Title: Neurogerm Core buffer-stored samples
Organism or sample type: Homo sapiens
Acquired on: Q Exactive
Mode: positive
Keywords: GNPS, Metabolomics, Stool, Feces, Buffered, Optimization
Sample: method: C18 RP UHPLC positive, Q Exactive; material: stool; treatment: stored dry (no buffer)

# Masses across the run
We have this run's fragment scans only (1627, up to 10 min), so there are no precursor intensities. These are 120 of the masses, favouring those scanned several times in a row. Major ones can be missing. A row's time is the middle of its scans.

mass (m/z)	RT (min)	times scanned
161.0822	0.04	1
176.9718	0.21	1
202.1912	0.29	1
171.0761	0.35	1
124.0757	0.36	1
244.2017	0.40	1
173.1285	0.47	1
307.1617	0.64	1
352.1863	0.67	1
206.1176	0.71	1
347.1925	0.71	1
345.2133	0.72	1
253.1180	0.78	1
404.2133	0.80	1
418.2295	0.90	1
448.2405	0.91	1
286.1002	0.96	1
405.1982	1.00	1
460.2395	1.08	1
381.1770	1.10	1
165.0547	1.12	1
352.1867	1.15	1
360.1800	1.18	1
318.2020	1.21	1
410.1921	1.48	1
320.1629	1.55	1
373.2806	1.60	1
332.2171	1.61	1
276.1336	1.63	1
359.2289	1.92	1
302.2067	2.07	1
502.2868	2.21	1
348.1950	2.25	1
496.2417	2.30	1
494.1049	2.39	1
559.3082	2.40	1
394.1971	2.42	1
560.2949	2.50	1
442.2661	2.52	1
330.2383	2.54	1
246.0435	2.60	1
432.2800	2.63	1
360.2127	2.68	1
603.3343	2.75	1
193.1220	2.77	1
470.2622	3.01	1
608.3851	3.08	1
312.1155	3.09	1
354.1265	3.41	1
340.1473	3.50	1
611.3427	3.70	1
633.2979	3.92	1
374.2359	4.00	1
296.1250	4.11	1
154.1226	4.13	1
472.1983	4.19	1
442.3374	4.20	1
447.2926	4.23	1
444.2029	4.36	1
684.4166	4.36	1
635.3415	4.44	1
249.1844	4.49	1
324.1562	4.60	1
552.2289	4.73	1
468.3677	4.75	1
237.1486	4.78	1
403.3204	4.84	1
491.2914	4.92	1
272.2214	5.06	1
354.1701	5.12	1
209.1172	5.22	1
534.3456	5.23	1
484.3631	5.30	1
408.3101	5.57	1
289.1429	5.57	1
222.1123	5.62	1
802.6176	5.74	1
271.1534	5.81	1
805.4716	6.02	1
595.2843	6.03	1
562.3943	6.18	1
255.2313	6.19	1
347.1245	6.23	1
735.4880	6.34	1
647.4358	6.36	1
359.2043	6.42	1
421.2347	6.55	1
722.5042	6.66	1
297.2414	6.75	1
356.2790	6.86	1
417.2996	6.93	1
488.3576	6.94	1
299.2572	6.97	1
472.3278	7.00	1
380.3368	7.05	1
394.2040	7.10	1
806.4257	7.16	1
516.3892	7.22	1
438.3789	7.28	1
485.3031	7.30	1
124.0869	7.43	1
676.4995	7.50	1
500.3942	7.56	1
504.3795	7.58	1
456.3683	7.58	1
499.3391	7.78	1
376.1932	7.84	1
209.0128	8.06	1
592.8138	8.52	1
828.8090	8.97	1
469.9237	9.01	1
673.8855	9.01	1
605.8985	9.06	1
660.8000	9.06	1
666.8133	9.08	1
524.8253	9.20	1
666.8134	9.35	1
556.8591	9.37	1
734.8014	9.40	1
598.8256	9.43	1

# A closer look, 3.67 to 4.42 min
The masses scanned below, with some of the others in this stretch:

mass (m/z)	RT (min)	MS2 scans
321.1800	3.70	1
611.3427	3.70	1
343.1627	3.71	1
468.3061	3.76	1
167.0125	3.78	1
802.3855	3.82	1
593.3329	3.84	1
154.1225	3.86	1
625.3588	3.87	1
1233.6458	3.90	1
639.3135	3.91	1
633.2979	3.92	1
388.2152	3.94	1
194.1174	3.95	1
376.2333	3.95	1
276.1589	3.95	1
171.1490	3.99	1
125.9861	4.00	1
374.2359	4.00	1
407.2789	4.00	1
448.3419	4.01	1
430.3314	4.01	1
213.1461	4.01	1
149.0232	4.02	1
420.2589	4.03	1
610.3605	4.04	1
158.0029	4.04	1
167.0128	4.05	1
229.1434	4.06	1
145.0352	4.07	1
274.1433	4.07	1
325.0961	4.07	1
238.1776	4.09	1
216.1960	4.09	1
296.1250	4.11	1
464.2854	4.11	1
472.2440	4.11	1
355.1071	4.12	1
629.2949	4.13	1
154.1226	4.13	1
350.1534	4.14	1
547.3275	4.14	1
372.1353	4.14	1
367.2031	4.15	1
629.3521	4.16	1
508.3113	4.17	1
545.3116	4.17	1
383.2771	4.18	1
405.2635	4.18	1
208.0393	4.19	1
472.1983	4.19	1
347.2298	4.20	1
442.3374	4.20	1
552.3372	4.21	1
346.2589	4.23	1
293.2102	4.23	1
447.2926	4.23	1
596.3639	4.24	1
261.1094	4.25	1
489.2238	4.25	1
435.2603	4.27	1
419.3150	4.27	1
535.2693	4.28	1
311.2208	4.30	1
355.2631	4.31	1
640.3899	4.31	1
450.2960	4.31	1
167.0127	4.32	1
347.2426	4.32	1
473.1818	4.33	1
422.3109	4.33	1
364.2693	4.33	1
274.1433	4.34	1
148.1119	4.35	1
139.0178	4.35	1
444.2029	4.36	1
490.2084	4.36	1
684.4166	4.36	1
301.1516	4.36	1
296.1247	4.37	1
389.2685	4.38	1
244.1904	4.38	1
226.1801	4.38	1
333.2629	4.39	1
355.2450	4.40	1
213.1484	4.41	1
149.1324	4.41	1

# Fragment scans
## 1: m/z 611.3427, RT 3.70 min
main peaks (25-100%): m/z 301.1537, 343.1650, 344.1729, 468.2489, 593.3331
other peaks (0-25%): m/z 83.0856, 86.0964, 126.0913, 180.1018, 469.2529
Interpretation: Likely formula C33H46N4O7 ([M+H]+, ion C33H47N4O7+). Likely class: Tetrapyrroles and derivatives.
Peak formulas, by exact mass: 593.3331 C33H45N4O6+ (loss of H2O) | 468.2489 C26H34N3O5+ | 344.1729 C19H24N2O4+• | 343.1650 C19H23N2O4+ | 301.1537 C17H21N2O3+ | 180.1018 C10H14NO2+ | 126.0913 C7H12NO+ | 86.0964 C5H12N+ | 83.0856 C6H11+

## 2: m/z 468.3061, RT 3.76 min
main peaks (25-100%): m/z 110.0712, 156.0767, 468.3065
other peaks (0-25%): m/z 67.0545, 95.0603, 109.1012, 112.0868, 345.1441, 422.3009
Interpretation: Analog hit: *NC(Cc1cnc[nH]1)C(=O)O with * = one 13:1 alkyl chain | [M+H]+ | delta +132.0423 | +C5H8O4. That gives C24H41N3O6 ([M+H]+). Treat the relationship as a lead only.
Peak formulas, by exact mass: 468.3065 C24H42N3O6+ (precursor) | 422.3009 C23H40N3O4+ (loss of CH2O2) | 156.0767 C6H10N3O2+ | 112.0868 C5H10N3+ | 110.0712 C5H8N3+ | 95.0603 C5H7N2+

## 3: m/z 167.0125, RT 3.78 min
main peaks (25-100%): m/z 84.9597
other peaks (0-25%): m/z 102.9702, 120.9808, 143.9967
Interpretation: Likely inorganic or metal-containing ion.

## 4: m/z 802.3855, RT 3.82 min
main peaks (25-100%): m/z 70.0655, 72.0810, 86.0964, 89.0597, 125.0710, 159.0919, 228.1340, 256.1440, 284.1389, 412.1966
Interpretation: Likely formula C40H51N9O9 ([M+H]+, ion C40H52N9O9+).
Structure candidates for C40H51N9O9 [M+H]+, most likely first: CC(C)C(NC(=O)C(CCC(N)=O)NC(=O)C(Cc1c[nH]c2ccccc12)NC(=O)C1CCCN1C(=O)C(Cc1c[nH]c2ccccc12)NC(=O)C(N)CO)C(=O)O (in silico) 12% | none of these 88%
Peak formulas, by exact mass: 284.1389 C16H18N3O2+ | 256.1440 C15H18N3O+ | 228.1340 C10H18N3O3+ | 159.0919 C10H11N2+ | 125.0710 C6H9N2O+ | 86.0964 C5H12N+ | 72.0810 C4H10N+ | 70.0655 C4H8N+

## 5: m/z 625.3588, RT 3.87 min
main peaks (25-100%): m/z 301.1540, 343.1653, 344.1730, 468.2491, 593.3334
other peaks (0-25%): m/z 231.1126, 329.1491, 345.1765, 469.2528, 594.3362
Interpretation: Likely formula C34H48N4O7 ([M+H]+, ion C34H49N4O7+).
Peak formulas, by exact mass: 593.3334 C33H45N4O6+ (loss of CH4O) | 468.2491 C26H34N3O5+ | 344.1730 C19H24N2O4+• | 343.1653 C19H23N2O4+ | 329.1491 C18H21N2O4+ | 301.1540 C17H21N2O3+ | 231.1126 C13H15N2O2+

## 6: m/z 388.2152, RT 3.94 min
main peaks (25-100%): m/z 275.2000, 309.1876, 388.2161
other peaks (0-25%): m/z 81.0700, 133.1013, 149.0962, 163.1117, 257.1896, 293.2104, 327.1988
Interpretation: Ranked ion formulas (unconfirmed): C19H34NO5S+, score 0.86. The first would be C19H33NO5S as [M+H]+. Under C19H34NO5S+: fragment formulas: 327.1988 C18H31O3S+, 309.1876 C18H29O2S+, 293.2104 C18H29O3+, 275.2000 C18H27O2+, 257.1896 C18H25O+, 163.1117 C11H15O+, 149.0962 C10H13O+, 133.1013 C10H13+, 81.0700 C6H9+.

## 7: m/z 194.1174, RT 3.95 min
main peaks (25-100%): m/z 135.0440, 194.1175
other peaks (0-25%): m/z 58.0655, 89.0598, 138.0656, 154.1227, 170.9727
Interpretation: [M]+ of C11H16NO2; best candidate, uncertain: (4-carboxyphenyl)methyl-trimethylazanium, C[N+](C)(C)Cc1ccc(C(=O)O)cc1.
Structure candidates for C11H16NO2 [M]+, most likely first: (4-carboxyphenyl)methyl-trimethylazanium, C[N+](C)(C)Cc1ccc(C(=O)O)cc1 54% | (3-carboxyphenyl)methyl-trimethylazanium, C[N+](C)(C)Cc1cccc(C(=O)O)c1 6% | none of these 40%
Peak formulas, by exact mass: 194.1175 C11H16NO2+ (precursor) | 135.0440 C8H7O2+ (loss of C3H9N) | 58.0655 C3H8N+

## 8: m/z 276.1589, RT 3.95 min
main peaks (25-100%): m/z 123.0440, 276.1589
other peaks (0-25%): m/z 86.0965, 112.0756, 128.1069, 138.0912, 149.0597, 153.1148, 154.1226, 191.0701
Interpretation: Level 3: related to the [M+H]+ ion of Piperanine, O=C(C=CCCc1ccc2c(c1)OCO2)N1CCCCC1, with -C (-12.0000 Da). That gives C16H21NO3 ([M+H]+).
Peak formulas, by exact mass: 276.1589 C16H22NO3+ (precursor) | 191.0701 C11H11O3+ (loss of C5H11N) | 154.1226 C9H16NO+ | 149.0597 C9H9O2+ | 138.0912 C8H12NO+ | 128.1069 C7H14NO+ | 123.0440 C7H7O2+ | 112.0756 C6H10NO+ | 86.0965 C5H12N+

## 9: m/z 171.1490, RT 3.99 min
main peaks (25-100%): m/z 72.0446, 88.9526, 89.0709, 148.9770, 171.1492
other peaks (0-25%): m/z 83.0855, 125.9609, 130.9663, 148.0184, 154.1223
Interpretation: Composition C9H19N2O+; not identified further.

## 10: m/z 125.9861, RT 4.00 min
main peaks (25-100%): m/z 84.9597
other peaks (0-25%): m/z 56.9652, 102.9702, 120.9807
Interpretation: Probably not a sample metabolite as such: calcium adduct ion, CaC3H4NO2+.

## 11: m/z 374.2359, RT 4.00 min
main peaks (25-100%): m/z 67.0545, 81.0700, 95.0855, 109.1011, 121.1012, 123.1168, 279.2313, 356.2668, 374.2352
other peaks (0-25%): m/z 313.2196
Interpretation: Ranked ion formulas (unconfirmed): C19H36NO4S+, score 0.83. The first would be C19H35NO4S as [M+H]+. Under C19H36NO4S+: assigned product ions: 313.2196 C18H33O2S+, 279.2313 C18H31O2+, 123.1168 C9H15+, 121.1012 C9H13+, 109.1011 C8H13+, 95.0855 C7H11+, 81.0700 C6H9+, 67.0545 C5H7+.

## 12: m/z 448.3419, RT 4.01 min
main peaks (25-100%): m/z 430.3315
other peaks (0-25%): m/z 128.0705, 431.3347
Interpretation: Composition C27H46NO4+; not identified further. Likely class: Steroids and steroid derivatives.
Peak formulas, by exact mass: 430.3315 C27H44NO3+ (loss of H2O) | 128.0705 C6H10NO2+

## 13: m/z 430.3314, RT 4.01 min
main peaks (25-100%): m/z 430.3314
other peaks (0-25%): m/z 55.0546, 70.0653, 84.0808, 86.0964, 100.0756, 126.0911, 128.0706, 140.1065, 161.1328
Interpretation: Composition C27H44NO3+; not identified further.
Peak formulas, by exact mass: 430.3314 C27H44NO3+ (precursor) | 161.1328 C12H17+ | 140.1065 C8H14NO+ | 128.0706 C6H10NO2+ | 126.0911 C7H12NO+ | 100.0756 C5H10NO+ | 86.0964 C5H12N+ | 84.0808 C5H10N+ | 70.0653 C4H8N+ | 55.0546 C4H7+

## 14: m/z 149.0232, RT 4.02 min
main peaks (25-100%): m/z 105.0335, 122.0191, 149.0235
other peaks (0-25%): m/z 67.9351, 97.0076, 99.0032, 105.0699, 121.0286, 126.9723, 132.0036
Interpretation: Composition C8H5O3+; not identified further. A better scan would help confirm this.
Peak formulas, by exact mass: 149.0235 C8H5O3+ (precursor) | 121.0286 C7H5O2+ (loss of CO) | 105.0335 C7H5O+ (loss of CO2)

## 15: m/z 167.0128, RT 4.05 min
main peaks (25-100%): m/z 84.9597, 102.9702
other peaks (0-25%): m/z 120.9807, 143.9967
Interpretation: Likely inorganic or metal-containing ion.

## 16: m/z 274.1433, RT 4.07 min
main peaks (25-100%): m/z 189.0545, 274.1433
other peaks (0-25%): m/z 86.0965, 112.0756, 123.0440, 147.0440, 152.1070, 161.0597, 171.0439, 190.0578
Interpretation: [M+H]+ of C16H19NO3; best candidate, uncertain: O=C(C=CC=Cc1ccc(O)c(O)c1)N1CCCCC1.
Structure candidates for C16H19NO3 [M+H]+, most likely first: O=C(C=CC=Cc1ccc(O)c(O)c1)N1CCCCC1 66% | none of these 34%
Peak formulas, by exact mass: 274.1433 C16H20NO3+ (precursor) | 189.0545 C11H9O3+ (loss of C5H11N) | 171.0439 C11H7O2+ | 161.0597 C10H9O2+ | 152.1070 C9H14NO+ | 147.0440 C9H7O2+ | 123.0440 C7H7O2+ | 112.0756 C6H10NO+ | 86.0965 C5H12N+

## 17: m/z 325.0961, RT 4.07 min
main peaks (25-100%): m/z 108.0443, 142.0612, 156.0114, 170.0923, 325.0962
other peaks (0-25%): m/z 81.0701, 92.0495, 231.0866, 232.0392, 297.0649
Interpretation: Likely formula C13H16N4O4S ([M+H]+, ion C13H17N4O4S+). Likely class: Benzene and substituted derivatives.
Structure candidates for C13H16N4O4S [M+H]+, most likely first: CCOc1nc(NS(=O)(=O)c2ccc(N)cc2)cc(OC)n1 (in silico) 9% | CCOc1cc(NS(=O)(=O)c2ccc(N)cc2)nc(OC)n1 (in silico) 5% | CCOc1cc(OC)nc(NS(=O)(=O)c2ccc(N)cc2)n1 (in silico) 3% | none of these 83%
Peak formulas, by exact mass: 325.0962 C13H17N4O4S+ (precursor) | 297.0649 C11H13N4O4S+ (loss of C2H4) | 232.0392 C7H10N3O4S+ (loss of C6H7N) | 170.0923 C7H12N3O2+ | 156.0114 C6H6NO2S+ | 142.0612 C5H8N3O2+ | 108.0443 C6H6NO+ | 92.0495 C6H6N+ | 81.0701 C6H9+

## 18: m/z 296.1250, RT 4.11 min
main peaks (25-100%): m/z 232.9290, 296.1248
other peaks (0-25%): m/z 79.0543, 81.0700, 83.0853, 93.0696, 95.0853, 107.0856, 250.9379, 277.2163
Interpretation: Elutes with scan 16, and together they fit one molecule, C16H19NO3, as [M+H]+ there and [M+Na]+ here. That would make the ion C16H19NNaO3+.
Peak formulas, by exact mass: 296.1248 C16H19NNaO3+ (precursor) | 107.0856 C8H11+ | 95.0853 C7H11+ | 93.0696 C7H9+ | 83.0853 C6H11+ | 81.0700 C6H9+ | 79.0543 C6H7+

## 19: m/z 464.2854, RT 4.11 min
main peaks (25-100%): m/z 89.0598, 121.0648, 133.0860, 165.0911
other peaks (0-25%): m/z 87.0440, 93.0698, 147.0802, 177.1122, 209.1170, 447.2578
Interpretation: Composition C22H42NO9+; not identified further.
Peak formulas, by exact mass: 447.2578 C22H39O9+ (loss of NH3) | 209.1170 C12H17O3+ | 177.1122 C8H17O4+ | 165.0911 C10H13O2+ | 147.0802 C10H11O+ | 133.0860 C6H13O3+ | 121.0648 C8H9O+ | 93.0698 C7H9+ | 89.0598 C4H9O2+ | 87.0440 C4H7O2+

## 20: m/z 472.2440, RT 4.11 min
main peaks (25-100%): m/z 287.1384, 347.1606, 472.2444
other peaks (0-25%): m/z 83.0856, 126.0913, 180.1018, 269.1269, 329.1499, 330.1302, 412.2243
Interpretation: Likely formula C25H33N3O6 ([M+H]+, ion C25H34N3O6+). Likely class: Tetrapyrroles and derivatives.
Peak formulas, by exact mass: 472.2444 C25H34N3O6+ (precursor) | 347.1606 C18H23N2O5+ | 329.1499 C18H21N2O4+ | 287.1384 C16H19N2O3+ | 269.1269 C13H19NO5+• | 180.1018 C10H14NO2+ | 126.0913 C7H12NO+ | 83.0856 C6H11+

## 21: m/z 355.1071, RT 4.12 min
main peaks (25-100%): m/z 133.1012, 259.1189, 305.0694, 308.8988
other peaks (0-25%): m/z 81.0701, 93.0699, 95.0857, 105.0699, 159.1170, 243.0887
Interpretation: Likely formula C14H18N4O5S ([M+H]+, ion C14H19N4O5S+). A better scan would help confirm this.
Peak formulas, by exact mass: 305.0694 C13H13N4O3S+ | 259.1189 C13H15N4O2+ (loss of CH4O3S) | 159.1170 C12H15+ | 133.1012 C10H13+ | 105.0699 C8H9+ | 95.0857 C7H11+ | 93.0699 C7H9+ | 81.0701 C6H9+

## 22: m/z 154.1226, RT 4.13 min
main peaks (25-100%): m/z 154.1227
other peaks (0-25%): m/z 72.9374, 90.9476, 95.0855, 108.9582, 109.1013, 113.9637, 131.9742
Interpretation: Composition C9H16NO+; not identified further.

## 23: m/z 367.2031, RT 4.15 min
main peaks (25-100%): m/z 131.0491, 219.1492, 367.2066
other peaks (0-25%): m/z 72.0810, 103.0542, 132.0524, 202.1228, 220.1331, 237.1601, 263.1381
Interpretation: Likely formula C22H26N2O3 ([M+H]+, ion C22H27N2O3+).
Structure candidates for C22H26N2O3 [M+H]+, most likely first: O=C(C=Cc1ccccc1)NCCCCNC(=O)CCc1ccc(O)cc1 (in silico) 13% | O=C(C=Cc1ccccc1)NCCCCNC(=O)C(O)Cc1ccccc1 (in silico) 5% | none of these 82%
Peak formulas, by exact mass: 263.1381 C14H19N2O3+ | 237.1601 C13H21N2O2+ | 220.1331 C13H18NO2+ | 219.1492 C13H19N2O+ | 202.1228 C13H16NO+ | 131.0491 C9H7O+ | 103.0542 C8H7+ | 72.0810 C4H10N+

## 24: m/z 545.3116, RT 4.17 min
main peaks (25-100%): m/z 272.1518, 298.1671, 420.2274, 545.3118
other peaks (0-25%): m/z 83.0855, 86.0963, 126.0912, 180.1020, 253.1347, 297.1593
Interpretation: By mass alone: 126.0912 C7H12NO+, 86.0963 C5H12N+, 83.0855 C6H11+.

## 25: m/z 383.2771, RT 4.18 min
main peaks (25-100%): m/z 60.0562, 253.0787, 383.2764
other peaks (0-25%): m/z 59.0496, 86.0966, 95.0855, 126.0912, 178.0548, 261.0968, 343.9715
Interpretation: By mass alone: 126.0912 C7H12NO+, 95.0855 C7H11+, 86.0966 C5H12N+, 59.0496 C3H7O+.

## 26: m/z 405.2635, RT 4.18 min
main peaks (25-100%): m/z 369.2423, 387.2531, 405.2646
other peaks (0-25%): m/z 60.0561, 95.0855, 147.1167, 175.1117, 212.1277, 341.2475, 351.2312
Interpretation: Tentative composition C24H37O5+. This ion alone may not settle the call.
Peak formulas, by exact mass: 405.2646 C24H37O5+ (precursor) | 387.2531 C24H35O4+ (loss of H2O) | 369.2423 C24H33O3+ (loss of 2 H2O) | 351.2312 C24H31O2+ (loss of 3 H2O) | 341.2475 C23H33O2+ (loss of CH2O2 + H2O) | 175.1117 C12H15O+ | 147.1167 C11H15+ | 95.0855 C7H11+

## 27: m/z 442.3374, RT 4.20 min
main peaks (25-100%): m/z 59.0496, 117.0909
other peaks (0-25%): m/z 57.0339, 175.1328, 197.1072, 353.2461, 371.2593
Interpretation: Likely PPG (7), CC(O)COC(C)COC(C)COC(C)COC(C)COC(C)COC(C)CO (C21H44O8, [M+NH4]+). Likely class: Organooxygen compounds.
Structure candidates for C21H44O8 [M+NH4]+, most likely first: PPG (7), CC(O)COC(C)COC(C)COC(C)COC(C)COC(C)COC(C)CO 85% | CC(O)COCC(C)OCC(C)OCC(C)OCC(C)OCC(C)OCC(C)O 3% | none of these 12%
Peak formulas, by exact mass: 175.1328 C9H19O3+ | 117.0909 C6H13O2+ | 59.0496 C3H7O+ | 57.0339 C3H5O+

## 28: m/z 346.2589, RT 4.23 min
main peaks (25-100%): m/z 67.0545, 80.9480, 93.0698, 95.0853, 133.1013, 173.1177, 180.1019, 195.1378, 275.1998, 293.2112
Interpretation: Composition C18H36NO5+; not identified further. Likely class: Fatty Acyls.
Peak formulas, by exact mass: 293.2112 C18H29O3+ (loss of 2 H2O + NH3) | 275.1998 C18H27O2+ | 180.1019 C10H14NO2+ | 173.1177 C9H17O3+ | 133.1013 C10H13+ | 95.0853 C7H11+ | 93.0698 C7H9+ | 67.0545 C5H7+

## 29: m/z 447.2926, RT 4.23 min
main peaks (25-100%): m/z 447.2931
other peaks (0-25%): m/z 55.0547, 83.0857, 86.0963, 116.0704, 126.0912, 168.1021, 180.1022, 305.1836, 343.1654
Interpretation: Comes out with scan 27, and the two masses fit one molecule, C21H44O8, as [M+NH4]+ there and [M+Na]+ here. Going by this scan only: By mass alone: 126.0912 C7H12NO+, 116.0704 C5H10NO2+, 86.0963 C5H12N+, 83.0857 C6H11+, 55.0547 C4H7+. Commonly read as 86.0963 (leucine or isoleucine immonium), though other structures fit.

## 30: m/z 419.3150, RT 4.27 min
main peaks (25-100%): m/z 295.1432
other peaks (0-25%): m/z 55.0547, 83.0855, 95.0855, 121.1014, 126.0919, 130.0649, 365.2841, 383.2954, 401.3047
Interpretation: Composition C26H43O4+; not identified further. Some main peaks are unassigned, so the spectrum may be mixed.

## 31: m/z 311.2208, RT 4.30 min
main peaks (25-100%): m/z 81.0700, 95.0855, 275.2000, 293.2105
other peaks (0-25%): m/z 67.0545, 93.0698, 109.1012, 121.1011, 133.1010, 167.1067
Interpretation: Composition C18H31O4+; not identified further.
Peak formulas, by exact mass: 293.2105 C18H29O3+ (loss of H2O) | 275.2000 C18H27O2+ (loss of 2 H2O) | 167.1067 C10H15O2+ | 133.1010 C10H13+ | 121.1011 C9H13+ | 109.1012 C8H13+ | 95.0855 C7H11+ | 93.0698 C7H9+ | 81.0700 C6H9+ | 67.0545 C5H7+

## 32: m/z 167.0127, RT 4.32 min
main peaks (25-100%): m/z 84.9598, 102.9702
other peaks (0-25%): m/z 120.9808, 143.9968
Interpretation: Likely inorganic or metal-containing ion.

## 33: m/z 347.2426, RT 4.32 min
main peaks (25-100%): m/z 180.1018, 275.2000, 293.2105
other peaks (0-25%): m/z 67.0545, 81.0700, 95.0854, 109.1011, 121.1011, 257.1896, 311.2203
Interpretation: Likely formula C18H34O6 ([M+H]+, ion C18H35O6+).
Peak formulas, by exact mass: 311.2203 C18H31O4+ (loss of 2 H2O) | 293.2105 C18H29O3+ (loss of 3 H2O) | 275.2000 C18H27O2+ | 257.1896 C18H25O+ | 121.1011 C9H13+ | 109.1011 C8H13+ | 95.0854 C7H11+ | 81.0700 C6H9+ | 67.0545 C5H7+

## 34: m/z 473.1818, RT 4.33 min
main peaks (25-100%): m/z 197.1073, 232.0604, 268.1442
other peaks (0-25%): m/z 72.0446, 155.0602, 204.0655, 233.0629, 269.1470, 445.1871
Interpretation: Tentative composition C26H25N4O5+. This ion alone may not settle the call.
Peak formulas, by exact mass: 445.1871 C25H25N4O4+ (loss of CO) | 268.1442 C16H18N3O+ | 232.0604 C12H10NO4+ | 204.0655 C11H10NO3+ | 197.1073 C13H13N2+ | 155.0602 C10H7N2+ | 72.0446 C3H6NO+

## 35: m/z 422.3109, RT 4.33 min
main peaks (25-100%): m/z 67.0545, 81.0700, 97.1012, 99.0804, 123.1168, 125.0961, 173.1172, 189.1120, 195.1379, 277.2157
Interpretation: Likely the lipid MG 18:1;O3 (C21H40O7, [M+NH4]+).
Peak formulas, by exact mass: 277.2157 C18H29O2+ | 195.1379 C12H19O2+ | 189.1120 C9H17O4+ | 173.1172 C9H17O3+ | 125.0961 C8H13O+ | 123.1168 C9H15+ | 99.0804 C6H11O+ | 97.1012 C7H13+ | 81.0700 C6H9+ | 67.0545 C5H7+

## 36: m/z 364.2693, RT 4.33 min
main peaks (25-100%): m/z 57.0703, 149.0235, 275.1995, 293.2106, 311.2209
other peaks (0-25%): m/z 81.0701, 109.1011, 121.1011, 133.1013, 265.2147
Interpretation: Elutes with scan 33, and together they fit one molecule, C18H34O6, as [M+H]+ there and [M+NH4]+ here. So this ion is probably C18H38NO6+.
Structure candidates for C18H34O6 [M+NH4]+, most likely first: Phloionic acid, O=C(O)CCCCCCCC(O)C(O)CCCCCCCC(=O)O 23% | CCCCCC(O)C(O)C1OC1C(O)CCCCCCCC(=O)O 5% | none of these 72%
Peak formulas, by exact mass: 311.2209 C18H31O4+ (loss of 2 H2O + NH3) | 293.2106 C18H29O3+ | 275.1995 C18H27O2+ | 133.1013 C10H13+ | 121.1011 C9H13+ | 109.1011 C8H13+ | 81.0701 C6H9+ | 57.0703 C4H9+

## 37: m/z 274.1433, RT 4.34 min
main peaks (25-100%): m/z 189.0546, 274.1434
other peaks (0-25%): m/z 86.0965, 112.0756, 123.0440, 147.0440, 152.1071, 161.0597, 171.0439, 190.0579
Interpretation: [M+H]+ of C16H19NO3; best candidate, uncertain: O=C(C=CC=Cc1ccc(O)c(O)c1)N1CCCCC1. Likely class: Piperidines.
Structure candidates for C16H19NO3 [M+H]+, most likely first: O=C(C=CC=Cc1ccc(O)c(O)c1)N1CCCCC1 66% | none of these 34%
Peak formulas, by exact mass: 274.1434 C16H20NO3+ (precursor) | 189.0546 C11H9O3+ (loss of C5H11N) | 171.0439 C11H7O2+ | 161.0597 C10H9O2+ | 152.1071 C9H14NO+ | 147.0440 C9H7O2+ | 123.0440 C7H7O2+ | 112.0756 C6H10NO+ | 86.0965 C5H12N+

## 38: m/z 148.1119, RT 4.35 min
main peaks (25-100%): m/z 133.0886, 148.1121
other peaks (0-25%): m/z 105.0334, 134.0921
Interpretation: Composition C10H14N+; not identified further.

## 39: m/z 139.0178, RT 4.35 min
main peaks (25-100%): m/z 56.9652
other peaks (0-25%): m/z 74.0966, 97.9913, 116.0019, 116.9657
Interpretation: Likely inorganic or metal-containing ion.

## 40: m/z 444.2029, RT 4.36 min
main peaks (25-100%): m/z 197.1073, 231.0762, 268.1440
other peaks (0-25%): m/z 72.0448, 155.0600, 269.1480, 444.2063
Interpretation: By mass alone: 72.0448 C3H6NO+.

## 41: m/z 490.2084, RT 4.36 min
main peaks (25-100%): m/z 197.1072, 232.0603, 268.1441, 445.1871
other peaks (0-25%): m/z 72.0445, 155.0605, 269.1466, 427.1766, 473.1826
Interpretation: Tentative composition C26H28N5O5+.
Peak formulas, by exact mass: 473.1826 C26H25N4O5+ (loss of NH3) | 445.1871 C25H25N4O4+ (loss of CH3NO) | 427.1766 C25H23N4O3+ (loss of CH5NO2) | 268.1441 C16H18N3O+ | 232.0603 C12H10NO4+ | 197.1072 C13H13N2+ | 155.0605 C10H7N2+ | 72.0445 C3H6NO+

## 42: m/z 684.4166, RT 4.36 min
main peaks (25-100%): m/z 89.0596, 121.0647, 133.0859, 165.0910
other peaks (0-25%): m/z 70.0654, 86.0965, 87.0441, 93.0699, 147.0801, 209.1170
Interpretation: [M+NH4]+ of C32H58O14; best candidate, uncertain: OCCOCCOCCOCCOCCOCCOCCOCCOCCOCCOCCOCCOCCOc1ccccc1.
Structure candidates for C32H58O14 [M+NH4]+, most likely first: OCCOCCOCCOCCOCCOCCOCCOCCOCCOCCOCCOCCOCCOc1ccccc1 60% | none of these 40%
Peak formulas, by exact mass: 209.1170 C12H17O3+ | 165.0910 C10H13O2+ | 147.0801 C10H11O+ | 133.0859 C6H13O3+ | 121.0647 C8H9O+ | 93.0699 C7H9+ | 89.0596 C4H9O2+ | 87.0441 C4H7O2+

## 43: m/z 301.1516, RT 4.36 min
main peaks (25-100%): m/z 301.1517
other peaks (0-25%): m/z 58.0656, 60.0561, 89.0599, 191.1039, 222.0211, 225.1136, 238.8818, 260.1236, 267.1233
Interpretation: By mass alone: 89.0599 C4H9O2+, 58.0656 C3H8N+. Commonly read as 89.0599 (polyethylene glycol unit), though other structures fit.

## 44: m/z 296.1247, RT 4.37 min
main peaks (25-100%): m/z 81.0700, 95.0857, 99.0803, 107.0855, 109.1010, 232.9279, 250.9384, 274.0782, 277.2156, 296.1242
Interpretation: Appears at about the same time as scan 37, and the two masses fit one molecule, C16H19NO3, as [M+H]+ there and [M+Na]+ here. The ion is then C16H19NNaO3+.

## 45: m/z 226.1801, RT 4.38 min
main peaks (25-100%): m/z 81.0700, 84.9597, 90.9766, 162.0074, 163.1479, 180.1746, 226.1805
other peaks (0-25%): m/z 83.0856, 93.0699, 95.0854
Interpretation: Tentative composition C13H24NO2+.
Peak formulas, by exact mass: 226.1805 C13H24NO2+ (precursor) | 180.1746 C12H22N+ (loss of CH2O2) | 163.1479 C12H19+ (loss of CH5NO2) | 95.0854 C7H11+ | 93.0699 C7H9+ | 83.0856 C6H11+ | 81.0700 C6H9+

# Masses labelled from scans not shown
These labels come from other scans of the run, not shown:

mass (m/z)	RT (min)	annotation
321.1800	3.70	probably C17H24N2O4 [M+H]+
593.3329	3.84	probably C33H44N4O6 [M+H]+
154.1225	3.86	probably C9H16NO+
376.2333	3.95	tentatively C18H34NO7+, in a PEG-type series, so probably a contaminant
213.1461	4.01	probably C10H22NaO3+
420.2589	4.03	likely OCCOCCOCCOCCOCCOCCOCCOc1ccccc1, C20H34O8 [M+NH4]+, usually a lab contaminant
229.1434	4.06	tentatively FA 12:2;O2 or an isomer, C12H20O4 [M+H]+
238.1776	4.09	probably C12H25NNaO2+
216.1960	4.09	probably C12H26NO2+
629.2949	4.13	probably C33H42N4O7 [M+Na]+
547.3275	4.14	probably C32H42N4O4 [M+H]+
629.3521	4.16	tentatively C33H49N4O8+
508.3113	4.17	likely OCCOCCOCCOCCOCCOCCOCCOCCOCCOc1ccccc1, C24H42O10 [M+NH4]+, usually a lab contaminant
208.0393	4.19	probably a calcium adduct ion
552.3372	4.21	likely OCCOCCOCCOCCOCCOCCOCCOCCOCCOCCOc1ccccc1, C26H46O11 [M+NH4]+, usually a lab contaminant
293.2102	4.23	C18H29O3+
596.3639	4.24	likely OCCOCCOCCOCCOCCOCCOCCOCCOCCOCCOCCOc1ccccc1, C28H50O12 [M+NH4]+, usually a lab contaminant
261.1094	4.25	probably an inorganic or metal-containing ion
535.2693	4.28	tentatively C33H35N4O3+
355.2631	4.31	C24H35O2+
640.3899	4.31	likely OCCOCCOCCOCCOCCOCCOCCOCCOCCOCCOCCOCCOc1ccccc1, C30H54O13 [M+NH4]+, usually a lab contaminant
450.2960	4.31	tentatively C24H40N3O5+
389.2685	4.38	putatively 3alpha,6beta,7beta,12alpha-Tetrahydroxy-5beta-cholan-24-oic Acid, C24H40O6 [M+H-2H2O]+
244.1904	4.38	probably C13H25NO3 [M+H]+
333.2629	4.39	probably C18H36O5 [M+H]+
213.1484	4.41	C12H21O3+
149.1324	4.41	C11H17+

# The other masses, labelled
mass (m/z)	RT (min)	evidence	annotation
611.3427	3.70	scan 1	probably C33H46N4O7 [M+H]+
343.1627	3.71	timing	probably [M+Na]+ of the molecule that gives 321.1800 (C17H24N2O4)
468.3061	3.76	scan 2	probably C24H41N3O6 [M+H]+
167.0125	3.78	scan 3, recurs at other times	probably an inorganic or metal-containing ion (perhaps background, or a peak's tail)
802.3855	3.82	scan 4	probably C40H51N9O9 [M+H]+
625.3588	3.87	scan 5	probably C34H48N4O7 [M+H]+
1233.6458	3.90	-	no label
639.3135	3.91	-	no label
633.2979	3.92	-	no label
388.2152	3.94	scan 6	no label
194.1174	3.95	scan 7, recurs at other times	tentatively (4-carboxyphenyl)methyl-trimethylazanium, C11H16NO2 [M]+, usually a lab contaminant (perhaps background, or a peak's tail)
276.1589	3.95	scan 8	probably C16H21NO3 [M+H]+
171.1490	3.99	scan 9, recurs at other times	probably C9H19N2O+ (perhaps background, or a peak's tail)
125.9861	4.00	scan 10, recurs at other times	probably a calcium adduct ion (perhaps background, or a peak's tail)
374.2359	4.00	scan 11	no label
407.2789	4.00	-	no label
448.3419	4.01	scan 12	C27H46NO4+
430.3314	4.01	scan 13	C27H44NO3+
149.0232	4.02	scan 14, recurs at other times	probably C8H5O3+ (perhaps background, or a peak's tail)
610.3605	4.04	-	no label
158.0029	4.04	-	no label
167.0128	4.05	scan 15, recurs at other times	probably an inorganic or metal-containing ion (perhaps background, or a peak's tail)
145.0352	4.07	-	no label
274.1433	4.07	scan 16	tentatively O=C(C=CC=Cc1ccc(O)c(O)c1)N1CCCCC1, C16H19NO3 [M+H]+
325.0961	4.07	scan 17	probably C13H16N4O4S [M+H]+
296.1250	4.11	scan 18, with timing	probably [M+Na]+ of the molecule that gives 274.1433 (tentatively O=C(C=CC=Cc1ccc(O)c(O)c1)N1CCCCC1)
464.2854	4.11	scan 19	C22H42NO9+, in a PEG-type series, so probably a contaminant
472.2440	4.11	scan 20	probably C25H33N3O6 [M+H]+
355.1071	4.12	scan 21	probably C14H18N4O5S [M+H]+
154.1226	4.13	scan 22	probably C9H16NO+
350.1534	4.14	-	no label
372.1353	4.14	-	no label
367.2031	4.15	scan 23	probably C22H26N2O3 [M+H]+
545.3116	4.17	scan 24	no label
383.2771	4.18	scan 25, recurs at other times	no label (perhaps background, or a peak's tail)
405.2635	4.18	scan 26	tentatively C24H37O5+
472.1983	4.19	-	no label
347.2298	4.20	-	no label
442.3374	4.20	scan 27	likely PPG (7), C21H44O8 [M+NH4]+, usually a lab contaminant
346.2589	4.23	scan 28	C18H36NO5+
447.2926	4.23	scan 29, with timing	probably [M+Na]+ of the molecule that gives 442.3374 (likely PPG (7)), usually a lab contaminant
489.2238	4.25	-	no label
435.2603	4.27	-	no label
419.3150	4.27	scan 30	probably C26H43O4+ (the spectrum may be mixed)
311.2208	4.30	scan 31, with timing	probably [M+H-2H2O]+ of the molecule that gives 347.2426 (C18H34O6)
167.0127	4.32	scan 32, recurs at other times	probably an inorganic or metal-containing ion (perhaps background, or a peak's tail)
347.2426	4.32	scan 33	probably C18H34O6 [M+H]+
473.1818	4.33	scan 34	tentatively C26H25N4O5+
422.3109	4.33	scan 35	likely MG 18:1;O3, C21H40O7 [M+NH4]+
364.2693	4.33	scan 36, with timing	probably [M+NH4]+ of the molecule that gives 347.2426 (C18H34O6)
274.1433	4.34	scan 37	tentatively O=C(C=CC=Cc1ccc(O)c(O)c1)N1CCCCC1, C16H19NO3 [M+H]+
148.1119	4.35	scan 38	C10H14N+
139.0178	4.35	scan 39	probably an inorganic or metal-containing ion
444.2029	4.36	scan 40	no label
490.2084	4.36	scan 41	tentatively C26H28N5O5+
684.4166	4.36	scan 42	tentatively OCCOCCOCCOCCOCCOCCOCCOCCOCCOCCOCCOCCOCCOc1ccccc1, C32H58O14 [M+NH4]+, usually a lab contaminant
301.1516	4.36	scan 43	no label
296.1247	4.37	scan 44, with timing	probably [M+Na]+ of the molecule that gives 274.1433 (tentatively O=C(C=CC=Cc1ccc(O)c(O)c1)N1CCCCC1)
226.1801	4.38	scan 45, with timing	probably [M+H-H2O]+ of the molecule that gives 244.1904 (C13H25NO3)
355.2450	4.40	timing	probably [M+Na]+ of the molecule that gives 333.2629 (C18H36O5)

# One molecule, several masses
- At 3.70 min, 2 masses probably come from one molecule, C17H24N2O4: 321.1800 [M+H]+ and 343.1627 [M+Na]+.
- At 4.07 min, 2 masses probably come from one molecule, tentatively O=C(C=CC=Cc1ccc(O)c(O)c1)N1CCCCC1 (C16H19NO3): 274.1433 [M+H]+ and 296.1250 [M+Na]+.
- At 4.20 min, 2 masses probably come from one molecule, likely PPG (7) (C21H44O8), usually a lab contaminant: 442.3374 [M+NH4]+ and 447.2926 [M+Na]+.
- At 4.32 min, 3 masses probably come from one molecule, C18H34O6: 347.2426 [M+H]+, 364.2693 [M+NH4]+ and 311.2208 [M+H-2H2O]+.
- At 4.34 min, 2 masses probably come from one molecule, tentatively O=C(C=CC=Cc1ccc(O)c(O)c1)N1CCCCC1 (C16H19NO3): 274.1433 [M+H]+ and 296.1247 [M+Na]+.
- At 4.38 min, 2 masses probably come from one molecule, C13H25NO3: 244.1904 [M+H]+ and 226.1801 [M+H-H2O]+.
- At 4.39 min, 2 masses probably come from one molecule, C18H36O5: 333.2629 [M+H]+ and 355.2450 [M+Na]+.